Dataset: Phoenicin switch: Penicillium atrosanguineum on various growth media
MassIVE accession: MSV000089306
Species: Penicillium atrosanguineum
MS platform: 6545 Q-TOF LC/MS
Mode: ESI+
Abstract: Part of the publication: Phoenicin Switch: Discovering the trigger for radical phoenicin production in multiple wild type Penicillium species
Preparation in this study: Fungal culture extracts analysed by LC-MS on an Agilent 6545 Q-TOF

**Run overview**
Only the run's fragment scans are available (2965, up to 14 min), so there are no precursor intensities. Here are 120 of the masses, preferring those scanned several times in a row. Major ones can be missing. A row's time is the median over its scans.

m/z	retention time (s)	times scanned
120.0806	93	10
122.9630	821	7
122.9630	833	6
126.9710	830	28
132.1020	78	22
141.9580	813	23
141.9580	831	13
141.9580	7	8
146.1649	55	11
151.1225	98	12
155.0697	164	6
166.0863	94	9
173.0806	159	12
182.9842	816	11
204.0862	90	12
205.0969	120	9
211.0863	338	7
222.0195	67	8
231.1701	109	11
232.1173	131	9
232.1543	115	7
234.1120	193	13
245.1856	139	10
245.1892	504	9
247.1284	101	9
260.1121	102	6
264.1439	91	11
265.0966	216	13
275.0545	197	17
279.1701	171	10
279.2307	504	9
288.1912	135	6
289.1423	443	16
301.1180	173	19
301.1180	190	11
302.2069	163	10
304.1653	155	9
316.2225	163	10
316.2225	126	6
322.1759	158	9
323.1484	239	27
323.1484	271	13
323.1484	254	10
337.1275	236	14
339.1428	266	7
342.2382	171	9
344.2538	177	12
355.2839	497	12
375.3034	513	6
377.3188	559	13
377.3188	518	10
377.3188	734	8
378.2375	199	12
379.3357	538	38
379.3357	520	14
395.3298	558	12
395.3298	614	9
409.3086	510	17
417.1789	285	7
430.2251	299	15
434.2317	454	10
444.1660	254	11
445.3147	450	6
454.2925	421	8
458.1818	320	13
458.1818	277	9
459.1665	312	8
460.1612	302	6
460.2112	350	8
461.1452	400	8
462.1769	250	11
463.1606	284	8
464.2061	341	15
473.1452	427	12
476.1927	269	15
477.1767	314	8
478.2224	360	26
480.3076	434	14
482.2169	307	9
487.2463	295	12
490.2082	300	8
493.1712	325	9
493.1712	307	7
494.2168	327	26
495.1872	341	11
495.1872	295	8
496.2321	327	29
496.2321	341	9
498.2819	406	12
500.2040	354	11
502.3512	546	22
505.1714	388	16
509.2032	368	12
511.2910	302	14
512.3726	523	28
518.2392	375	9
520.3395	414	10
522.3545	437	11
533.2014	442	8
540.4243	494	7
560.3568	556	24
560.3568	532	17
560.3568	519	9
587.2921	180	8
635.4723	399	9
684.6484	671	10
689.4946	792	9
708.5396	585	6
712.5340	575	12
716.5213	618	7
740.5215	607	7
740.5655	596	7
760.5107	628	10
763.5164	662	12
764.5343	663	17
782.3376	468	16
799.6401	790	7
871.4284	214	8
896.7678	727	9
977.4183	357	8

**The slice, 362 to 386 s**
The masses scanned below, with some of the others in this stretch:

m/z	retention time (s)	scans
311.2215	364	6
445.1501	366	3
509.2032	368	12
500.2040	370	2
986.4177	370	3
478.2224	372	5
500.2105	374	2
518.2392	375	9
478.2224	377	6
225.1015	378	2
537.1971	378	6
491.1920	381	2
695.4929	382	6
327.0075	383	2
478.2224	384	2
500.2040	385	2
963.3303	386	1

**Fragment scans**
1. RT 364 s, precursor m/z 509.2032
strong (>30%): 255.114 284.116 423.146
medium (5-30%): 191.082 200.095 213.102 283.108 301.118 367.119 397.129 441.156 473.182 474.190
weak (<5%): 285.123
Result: Ion C26H29N4O7+, likely [M+H]+ of C26H28N4O7; structure open. (p = 0.94). Class: Carboxylic acids and derivatives.
Possible structures for C26H28N4O7 [M+H]+ (probability):
COC(=O)C(CC1(O)c2ccccc2N2C(=O)C(C)(C)N(O)C21)n1c(C(C)O)nc2ccccc2c1=O (in silico): 0.22
not listed: 0.78
Annotated peaks:
191.082 C10H11N2O2+
200.095 C12H12N2O+•
213.102 C13H13N2O+
283.108 C16H15N2O3+
284.116 C16H16N2O3+•
285.123 C16H17N2O3+
301.118 C16H17N2O4+
367.119 C21H19O6+ (C5H10N4O lost)
423.146 C25H19N4O3+
441.156 C25H21N4O4+
473.182 C26H25N4O5+ (2 H2O lost)

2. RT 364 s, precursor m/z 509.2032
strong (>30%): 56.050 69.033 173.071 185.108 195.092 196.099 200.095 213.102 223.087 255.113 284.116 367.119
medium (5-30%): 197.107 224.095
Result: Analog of methyl 3-(3,4-dihydroxy-2,2-dimethyl-1-oxo-3aH-imidazo[1,2-a]indol-4-yl)-2-(4-oxoquinazolin-3-yl)propanoate (COC(=O)C(CC1(O)c2ccccc2N2C(=O)C(C)(C)N(O)C21)n1cnc2ccccc2c1=O); mass difference +44.0262, +C2H4O. So [M+H]+ of C26H28N4O7. Treat the relationship as a lead only.
Annotated peaks:
56.050 C3H6N+
69.033 C4H5O+
173.071 C10H9N2O+
185.108 C12H13N2+
195.092 C13H11N2+
196.099 C13H12N2+•
197.107 C13H13N2+
213.102 C13H13N2O+
223.087 C14H11N2O+
224.095 C14H12N2O+•
255.113 C15H15N2O2+
367.119 C24H17NO3+•

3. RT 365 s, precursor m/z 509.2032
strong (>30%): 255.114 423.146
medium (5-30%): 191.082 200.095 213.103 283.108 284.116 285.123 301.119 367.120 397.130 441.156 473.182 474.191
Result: Ion C26H29N4O7+, likely [M+H]+ of C26H28N4O7; structure open. (p = 0.94).
Possible structures for C26H28N4O7 [M+H]+ (probability):
COC(=O)C(CC1(O)c2ccccc2N2C(=O)C(C)(C)N(O)C21)n1c(C(C)O)nc2ccccc2c1=O (in silico): 0.22
not listed: 0.78
Annotated peaks:
191.082 C10H11N2O2+
200.095 C12H12N2O+•
213.103 C13H13N2O+
255.114 C15H15N2O2+
283.108 C16H15N2O3+
284.116 C16H16N2O3+•
285.123 C16H17N2O3+
301.119 C16H17N2O4+
423.146 C25H19N4O3+
441.156 C25H21N4O4+
473.182 C26H25N4O5+ (2 H2O lost)

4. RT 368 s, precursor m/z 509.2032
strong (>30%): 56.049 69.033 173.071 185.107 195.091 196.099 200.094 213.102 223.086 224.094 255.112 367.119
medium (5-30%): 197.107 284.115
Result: The ion is C26H29N4O7+. (p = 0.92).
Annotated peaks:
56.049 C3H6N+
69.033 C4H5O+
173.071 C10H9N2O+
185.107 C12H13N2+
195.091 C13H11N2+
196.099 C13H12N2+•
197.107 C13H13N2+
200.094 C12H12N2O+•
213.102 C13H13N2O+
223.086 C14H11N2O+
224.094 C14H12N2O+•
255.112 C15H15N2O2+
284.115 C16H16N2O3+•
367.119 C21H19O6+ (C5H10N4O lost)

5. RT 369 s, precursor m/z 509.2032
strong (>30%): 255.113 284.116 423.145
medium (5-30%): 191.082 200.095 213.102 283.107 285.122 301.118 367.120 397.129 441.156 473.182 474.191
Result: Ion C26H29N4O7+, likely [M+H]+ of C26H28N4O7; structure open. (p = 0.94). Class: Carboxylic acids and derivatives.
Possible structures for C26H28N4O7 [M+H]+ (probability):
COC(=O)C(CC1(O)c2ccccc2N2C(=O)C(C)(C)N(O)C21)n1c(C(C)O)nc2ccccc2c1=O (in silico): 0.22
not listed: 0.78
Annotated peaks:
191.082 C10H11N2O2+
200.095 C12H12N2O+•
213.102 C13H13N2O+
255.113 C15H15N2O2+
283.107 C16H15N2O3+
284.116 C16H16N2O3+•
301.118 C16H17N2O4+
441.156 C25H21N4O4+
473.182 C26H25N4O5+ (2 H2O lost)

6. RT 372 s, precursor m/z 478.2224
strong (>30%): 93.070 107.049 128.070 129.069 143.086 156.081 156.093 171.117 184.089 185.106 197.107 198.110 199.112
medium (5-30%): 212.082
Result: Ion formula probably C28H32NO6+. This scan alone may not settle the call. (p = 0.71).
Annotated peaks:
93.070 C7H9+
107.049 C7H7O+
128.070 C6H10NO2+
129.069 C10H9+
143.086 C11H11+
156.081 C11H10N+
156.093 C12H12+•
171.117 C13H15+
199.112 C14H15O+
212.082 C14H12O2+•

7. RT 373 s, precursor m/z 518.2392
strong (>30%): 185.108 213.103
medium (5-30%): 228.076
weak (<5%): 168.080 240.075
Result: Tentatively Fiscalin F, COC1(C(C)C)NC(=O)C(CC2(O)c3ccccc3N3C(=O)C(C)(C)NC32)n2c1nc1ccccc1c2=O (C28H31N5O5, [M+H]+). (p = 0.61). Class: Diazanaphthalenes.
Possible structures for C28H31N5O5 [M+H]+ (probability):
Fiscalin F, COC1(C(C)C)NC(=O)C(CC2(O)c3ccccc3N3C(=O)C(C)(C)NC32)n2c1nc1ccccc1c2=O: 0.61
not listed: 0.39
Annotated peaks:
185.108 C12H13N2+
213.103 C13H13N2O+
228.076 C12H10N3O2+

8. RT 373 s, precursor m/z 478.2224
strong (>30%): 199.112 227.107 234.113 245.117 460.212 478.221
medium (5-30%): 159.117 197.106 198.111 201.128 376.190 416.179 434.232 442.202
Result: Ion C28H32NO6+, likely [M+H]+ of C28H31NO6; structure open. (p = 0.78).
Annotated peaks:
159.117 C12H15+
199.112 C14H15O+
201.128 C14H17O+
227.107 C15H15O2+
234.113 C13H16NO3+
245.117 C15H17O3+
376.190 C24H26NO3+ (C4H6O3 lost)
434.232 C27H32NO4+ (CO2 lost)
442.202 C28H28NO4+ (2 H2O lost)
460.212 C28H30NO5+ (H2O lost)
478.221 C28H32NO6+ precursor

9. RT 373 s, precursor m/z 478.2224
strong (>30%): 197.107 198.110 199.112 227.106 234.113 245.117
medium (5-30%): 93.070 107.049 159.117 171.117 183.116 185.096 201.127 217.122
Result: Ion C28H32NO6+, likely [M+H]+ of C28H31NO6; structure open. (p = 0.76).
Annotated peaks:
93.070 C7H9+
107.049 C7H7O+
159.117 C12H15+
171.117 C13H15+
183.116 C14H15+
185.096 C13H13O+
199.112 C14H15O+
201.127 C14H17O+
217.122 C14H17O2+
227.106 C15H15O2+
234.113 C13H16NO3+
245.117 C15H17O3+

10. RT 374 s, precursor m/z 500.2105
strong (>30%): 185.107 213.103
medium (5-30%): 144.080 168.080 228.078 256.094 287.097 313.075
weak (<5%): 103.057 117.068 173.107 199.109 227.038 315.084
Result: Ion formula probably C28H30N5O2S+. (p = 0.54).
Annotated peaks:
144.080 C10H10N+
185.107 C12H13N2+
213.103 C13H13N2O+
287.097 C16H17NO2S+•
313.075 C15H13N4O2S+ (C13H17N lost)

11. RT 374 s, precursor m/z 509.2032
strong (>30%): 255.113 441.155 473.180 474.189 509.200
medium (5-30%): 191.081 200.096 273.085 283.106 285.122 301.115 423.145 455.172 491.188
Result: Ion C26H29N4O7+, likely [M+H]+ of C26H28N4O7; structure open. (p = 0.84).
Possible structures for C26H28N4O7 [M+H]+ (probability):
COC(=O)C(CC1(O)c2ccccc2N2C(=O)C(C)(C)N(O)C21)n1c(C(C)O)nc2ccccc2c1=O (in silico): 0.16
not listed: 0.84
Annotated peaks:
191.081 C10H11N2O2+
255.113 C15H15N2O2+
273.085 C11H15NO7+•
283.106 C16H15N2O3+
285.122 C16H17N2O3+
423.145 C25H19N4O3+
441.155 C25H21N4O4+
455.172 C26H23N4O4+ (3 H2O lost)
473.180 C26H25N4O5+ (2 H2O lost)
474.189 C26H26N4O5+•
509.200 C26H29N4O7+ precursor

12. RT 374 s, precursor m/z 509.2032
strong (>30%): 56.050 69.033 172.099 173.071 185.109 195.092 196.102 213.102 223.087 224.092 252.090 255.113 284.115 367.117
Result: Ion C26H29N4O7+, likely [M+H]+ of C26H28N4O7; structure open. (p = 0.90).
Possible structures for C26H28N4O7 [M+H]+ (probability):
COC(=O)C(CC1(O)c2ccccc2N2C(=O)C(C)(C)N(O)C21)n1c(C(C)O)nc2ccccc2c1=O (in silico): 0.17
COCON1C2N(C(=O)C1(C)C)c1ccccc1C2(O)CC(C(=O)OC)n1cnc2ccccc2c1=O (in silico): 0.03
not listed: 0.80
Annotated peaks:
56.050 C3H6N+
69.033 C4H5O+
172.099 C11H12N2+•
173.071 C10H9N2O+
195.092 C13H11N2+
213.102 C13H13N2O+
223.087 C14H11N2O+
224.092 C11H14NO4+
252.090 C15H12N2O2+•
255.113 C15H15N2O2+
284.115 C16H16N2O3+•
367.117 C21H19O6+ (C5H10N4O lost)

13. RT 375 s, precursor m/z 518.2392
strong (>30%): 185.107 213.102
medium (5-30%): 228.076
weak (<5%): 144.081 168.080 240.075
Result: Tentatively Fiscalin F, COC1(C(C)C)NC(=O)C(CC2(O)c3ccccc3N3C(=O)C(C)(C)NC32)n2c1nc1ccccc1c2=O (C28H31N5O5, [M+H]+). (p = 0.61).
Possible structures for C28H31N5O5 [M+H]+ (probability):
Fiscalin F, COC1(C(C)C)NC(=O)C(CC2(O)c3ccccc3N3C(=O)C(C)(C)NC32)n2c1nc1ccccc1c2=O: 0.61
not listed: 0.39
Annotated peaks:
185.107 C12H13N2+
213.102 C13H13N2O+
228.076 C12H10N3O2+

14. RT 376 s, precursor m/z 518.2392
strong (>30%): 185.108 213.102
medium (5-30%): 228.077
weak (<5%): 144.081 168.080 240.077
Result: Tentatively Fiscalin F, COC1(C(C)C)NC(=O)C(CC2(O)c3ccccc3N3C(=O)C(C)(C)NC32)n2c1nc1ccccc1c2=O (C28H31N5O5, [M+H]+). (p = 0.61). Class: Diazanaphthalenes.
Possible structures for C28H31N5O5 [M+H]+ (probability):
Fiscalin F, COC1(C(C)C)NC(=O)C(CC2(O)c3ccccc3N3C(=O)C(C)(C)NC32)n2c1nc1ccccc1c2=O: 0.61
not listed: 0.39
Annotated peaks:
185.108 C12H13N2+
213.102 C13H13N2O+
228.077 C12H10N3O2+

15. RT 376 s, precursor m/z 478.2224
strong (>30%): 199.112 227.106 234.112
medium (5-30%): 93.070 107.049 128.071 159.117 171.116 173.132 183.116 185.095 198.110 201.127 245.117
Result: Ion formula probably C28H32NO6+. (p = 0.72).
Annotated peaks:
93.070 C7H9+
107.049 C7H7O+
128.071 C6H10NO2+
159.117 C12H15+
171.116 C13H15+
173.132 C13H17+
183.116 C14H15+
185.095 C13H13O+
199.112 C14H15O+
201.127 C14H17O+
227.106 C15H15O2+
234.112 C13H16NO3+
245.117 C15H17O3+

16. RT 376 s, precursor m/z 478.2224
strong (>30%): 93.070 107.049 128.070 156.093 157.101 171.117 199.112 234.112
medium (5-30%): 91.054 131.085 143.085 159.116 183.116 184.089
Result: Ion formula probably C28H32NO6+. This scan alone may not settle the call. (p = 0.71).
Annotated peaks:
91.054 C7H7+
93.070 C7H9+
107.049 C7H7O+
128.070 C6H10NO2+
131.085 C10H11+
143.085 C11H11+
156.093 C12H12+•
157.101 C12H13+
159.116 C12H15+
171.117 C13H15+
183.116 C14H15+
184.089 C13H12O+•
199.112 C14H15O+
234.112 C13H16NO3+

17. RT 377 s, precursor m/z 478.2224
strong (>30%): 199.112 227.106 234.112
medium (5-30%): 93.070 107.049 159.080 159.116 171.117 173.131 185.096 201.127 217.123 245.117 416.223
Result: Ion C28H32NO6+, likely [M+H]+ of C28H31NO6; structure open. (p = 0.76).
Annotated peaks:
93.070 C7H9+
107.049 C7H7O+
159.080 C11H11O+
159.116 C12H15+
171.117 C13H15+
185.096 C13H13O+
199.112 C14H15O+
201.127 C14H17O+
227.106 C15H15O2+
234.112 C13H16NO3+
245.117 C15H17O3+
416.223 C27H30NO3+ (CH2O3 lost)

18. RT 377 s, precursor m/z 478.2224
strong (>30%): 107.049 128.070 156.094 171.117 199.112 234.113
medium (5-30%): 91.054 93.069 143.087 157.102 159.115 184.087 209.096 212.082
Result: Ion formula probably C28H32NO6+. This scan alone may not settle the call. (p = 0.71).
Annotated peaks:
91.054 C7H7+
93.069 C7H9+
107.049 C7H7O+
128.070 C6H10NO2+
156.094 C12H12+•
157.102 C12H13+
171.117 C13H15+
184.087 C13H12O+•
199.112 C14H15O+
209.096 C15H13O+
212.082 C14H12O2+•
234.113 C13H16NO3+

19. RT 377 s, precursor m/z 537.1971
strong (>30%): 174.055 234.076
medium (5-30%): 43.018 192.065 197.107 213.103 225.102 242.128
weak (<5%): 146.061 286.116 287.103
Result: The ion is C27H29N4O8+. This scan alone may not settle the call. (p = 0.94).
Annotated peaks:
43.018 C2H3O+
174.055 C10H8NO2+
192.065 C10H10NO3+
197.107 C13H13N2+
213.103 C13H13N2O+
225.102 C14H13N2O+
234.076 C12H12NO4+
242.128 C14H16N3O+

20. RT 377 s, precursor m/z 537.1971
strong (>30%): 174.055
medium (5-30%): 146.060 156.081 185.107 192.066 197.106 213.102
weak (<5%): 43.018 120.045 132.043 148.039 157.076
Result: The ion is C27H29N4O8+. This scan alone may not settle the call. (p = 0.94).
Annotated peaks:
43.018 C2H3O+
146.060 C9H8NO+
148.039 C8H6NO2+
156.081 C11H10N+
174.055 C10H8NO2+
185.107 C12H13N2+
192.066 C10H10NO3+
197.106 C13H13N2+
213.102 C13H13N2O+

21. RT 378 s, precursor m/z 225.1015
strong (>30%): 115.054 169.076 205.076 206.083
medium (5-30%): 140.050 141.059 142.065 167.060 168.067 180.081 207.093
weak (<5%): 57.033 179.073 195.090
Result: The ion is C14H13N2O+. May be an in-source fragment. (p = 1.00).
Annotated peaks:
115.054 C9H7+ (C5H6N2O lost)
140.050 C10H6N+ (C4H7NO lost)
142.065 C10H8N+ (C4H5NO lost)
167.060 C11H7N2+ (C3H6O lost)
168.067 C11H8N2+•
169.076 C11H9N2+ (C3H4O lost)
180.081 C13H10N+ (CH3NO lost)
206.083 C14H10N2+•

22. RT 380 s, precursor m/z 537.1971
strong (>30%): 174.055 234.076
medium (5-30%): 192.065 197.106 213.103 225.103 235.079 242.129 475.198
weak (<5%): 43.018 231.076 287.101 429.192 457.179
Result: Ion C27H29N4O8+, likely [M+H]+ of C27H28N4O8; structure open. This scan alone may not settle the call. (p = 0.89).
Annotated peaks:
43.018 C2H3O+
174.055 C10H8NO2+
192.065 C10H10NO3+
197.106 C13H13N2+
213.103 C13H13N2O+
231.076 C12H11N2O3+
234.076 C12H12NO4+
242.129 C14H16N3O+
475.198 C26H27N4O5+ (CH2O3 lost)

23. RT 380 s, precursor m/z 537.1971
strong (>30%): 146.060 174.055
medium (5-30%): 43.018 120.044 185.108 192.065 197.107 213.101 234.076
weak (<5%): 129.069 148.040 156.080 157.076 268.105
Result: The ion is C27H29N4O8+. This scan alone may not settle the call. (p = 0.94).
Annotated peaks:
43.018 C2H3O+
120.044 C7H6NO+
129.069 C10H9+
146.060 C9H8NO+
156.080 C11H10N+
174.055 C10H8NO2+
185.108 C12H13N2+
192.065 C10H10NO3+
197.107 C13H13N2+
234.076 C12H12NO4+

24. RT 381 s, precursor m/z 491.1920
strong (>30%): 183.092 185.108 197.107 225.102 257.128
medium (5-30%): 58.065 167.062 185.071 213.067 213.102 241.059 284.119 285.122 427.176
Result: Ion C26H27N4O6+, likely [M+H]+ of C26H26N4O6; structure open. (p = 0.99). Class: Carboxylic acids and derivatives.
Annotated peaks:
58.065 C3H8N+
183.092 C12H11N2+
185.071 C11H9N2O+
185.108 C12H13N2+
197.107 C13H13N2+
213.102 C13H13N2O+
225.102 C14H13N2O+
241.059 C13H9N2O3+
257.128 C15H17N2O2+
285.122 C16H17N2O3+
427.176 C25H23N4O3+ (CH2O2 + H2O lost)

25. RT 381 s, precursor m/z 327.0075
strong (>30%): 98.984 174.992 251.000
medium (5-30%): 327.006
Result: Ion formula probably C9H19Cl3O4P+. (p = 0.80).
Possible structures for C9H18Cl3O4P [M+H]+ (probability):
Tris(2-chloropropyl) phosphate, CC(Cl)COP(=O)(OCC(C)Cl)OCC(C)Cl: 0.39
Tris(1-chloro-2-propyl)phosphate, CC(CCl)OP(=O)(OC(C)CCl)OC(C)CCl: 0.17
bis(1-chloropropan-2-yl) 2-chloropropyl phosphate, CC(Cl)COP(=O)(OC(C)CCl)OC(C)CCl: 0.06
1-chloropropan-2-yl bis(2-chloropropyl) phosphate, CC(Cl)COP(=O)(OCC(C)Cl)OC(C)CCl: 0.04
Tris(3-chloropropyl) phosphate, O=P(OCCCCl)(OCCCCl)OCCCCl: 0.04
not listed: 0.30

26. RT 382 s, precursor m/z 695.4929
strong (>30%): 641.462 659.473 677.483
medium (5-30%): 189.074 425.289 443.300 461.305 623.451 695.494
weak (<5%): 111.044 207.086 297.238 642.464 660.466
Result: Neutral losses: H2O to 677.483, 2 H2O to 659.473, 3 H2O to 641.462. No confident formula. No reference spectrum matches.

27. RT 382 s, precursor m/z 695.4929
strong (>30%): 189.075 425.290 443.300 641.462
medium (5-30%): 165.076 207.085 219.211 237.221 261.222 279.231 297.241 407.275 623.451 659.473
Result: Neutral losses: 2 H2O to 659.473, 3 H2O to 641.462. Fragments with one fitting formula: 165.076 C6H13O5+. No confident formula. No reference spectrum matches.

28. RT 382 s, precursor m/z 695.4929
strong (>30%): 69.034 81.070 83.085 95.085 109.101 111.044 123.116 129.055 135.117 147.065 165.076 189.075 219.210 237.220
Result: Fragments with one fitting formula: 147.065 C6H11O4+, 135.117 C10H15+, 123.116 C9H15+, 111.044 C6H7O2+, 109.101 C8H13+, 95.085 C7H11+, 83.085 C6H11+, 81.070 C6H9+, 69.034 C4H5O+. No confident formula. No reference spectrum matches.

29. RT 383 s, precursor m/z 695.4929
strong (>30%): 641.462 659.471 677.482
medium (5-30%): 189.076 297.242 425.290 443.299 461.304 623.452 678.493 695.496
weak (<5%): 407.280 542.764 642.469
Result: Neutral losses: H2O to 677.482, 2 H2O to 659.471, 3 H2O to 641.462. Ranked ion formulas (unconfirmed): C37H67N4O8+, score 0.35. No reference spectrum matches.

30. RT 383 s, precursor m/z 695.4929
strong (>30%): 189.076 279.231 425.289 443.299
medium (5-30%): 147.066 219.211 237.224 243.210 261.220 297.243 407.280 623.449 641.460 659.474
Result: Neutral losses: 2 H2O to 659.474, 3 H2O to 641.460. Ranked ion formulas (unconfirmed): C37H67N4O8+, score 0.20. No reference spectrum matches.

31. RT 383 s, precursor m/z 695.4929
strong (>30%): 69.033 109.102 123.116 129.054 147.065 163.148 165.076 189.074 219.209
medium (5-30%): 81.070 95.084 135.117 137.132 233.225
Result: Fragments with one fitting formula: 163.148 C12H19+, 137.132 C10H17+, 135.117 C10H15+, 109.102 C8H13+, 81.070 C6H9+. No confident formula. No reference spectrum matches.

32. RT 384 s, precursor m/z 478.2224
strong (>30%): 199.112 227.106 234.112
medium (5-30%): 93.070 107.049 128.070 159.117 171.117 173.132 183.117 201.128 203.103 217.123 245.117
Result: Ion formula probably C28H32NO6+. (p = 0.72).
Annotated peaks:
93.070 C7H9+
107.049 C7H7O+
128.070 C6H10NO2+
159.117 C12H15+
171.117 C13H15+
173.132 C13H17+
183.117 C14H15+
199.112 C14H15O+
201.128 C14H17O+
217.123 C14H17O2+
227.106 C15H15O2+
234.112 C13H16NO3+
245.117 C15H17O3+

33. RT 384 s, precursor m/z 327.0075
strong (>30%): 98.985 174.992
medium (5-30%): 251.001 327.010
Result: Ion formula probably C9H19Cl3O4P+.

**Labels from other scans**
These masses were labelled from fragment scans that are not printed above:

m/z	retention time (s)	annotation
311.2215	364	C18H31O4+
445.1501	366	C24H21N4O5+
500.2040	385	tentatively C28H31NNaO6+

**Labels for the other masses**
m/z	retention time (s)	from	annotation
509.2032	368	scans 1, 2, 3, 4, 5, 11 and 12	probably C26H28N4O7 [M+H]+
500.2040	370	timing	probably [M+Na]+ of the molecule that gives 478.2224 (C28H31NO6)
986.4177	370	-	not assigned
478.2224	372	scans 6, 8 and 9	probably C28H31NO6 [M+H]+
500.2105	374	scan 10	tentatively C28H30N5O2S+
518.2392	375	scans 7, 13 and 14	tentatively Fiscalin F, C28H31N5O5 [M+H]+
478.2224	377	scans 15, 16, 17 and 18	probably C28H31NO6 [M+H]+
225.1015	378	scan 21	C14H13N2O+
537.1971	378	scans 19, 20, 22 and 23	probably C27H28N4O8 [M+H]+
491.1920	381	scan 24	probably C26H26N4O6 [M+H]+
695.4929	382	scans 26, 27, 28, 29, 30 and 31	not assigned
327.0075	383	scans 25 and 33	tentatively C9H19Cl3O4P+
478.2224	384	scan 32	tentatively C28H32NO6+
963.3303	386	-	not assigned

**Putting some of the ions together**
- At 372 s, 2 masses probably come from one molecule, C28H31NO6: 478.2224 [M+H]+ and 500.2040 [M+Na]+.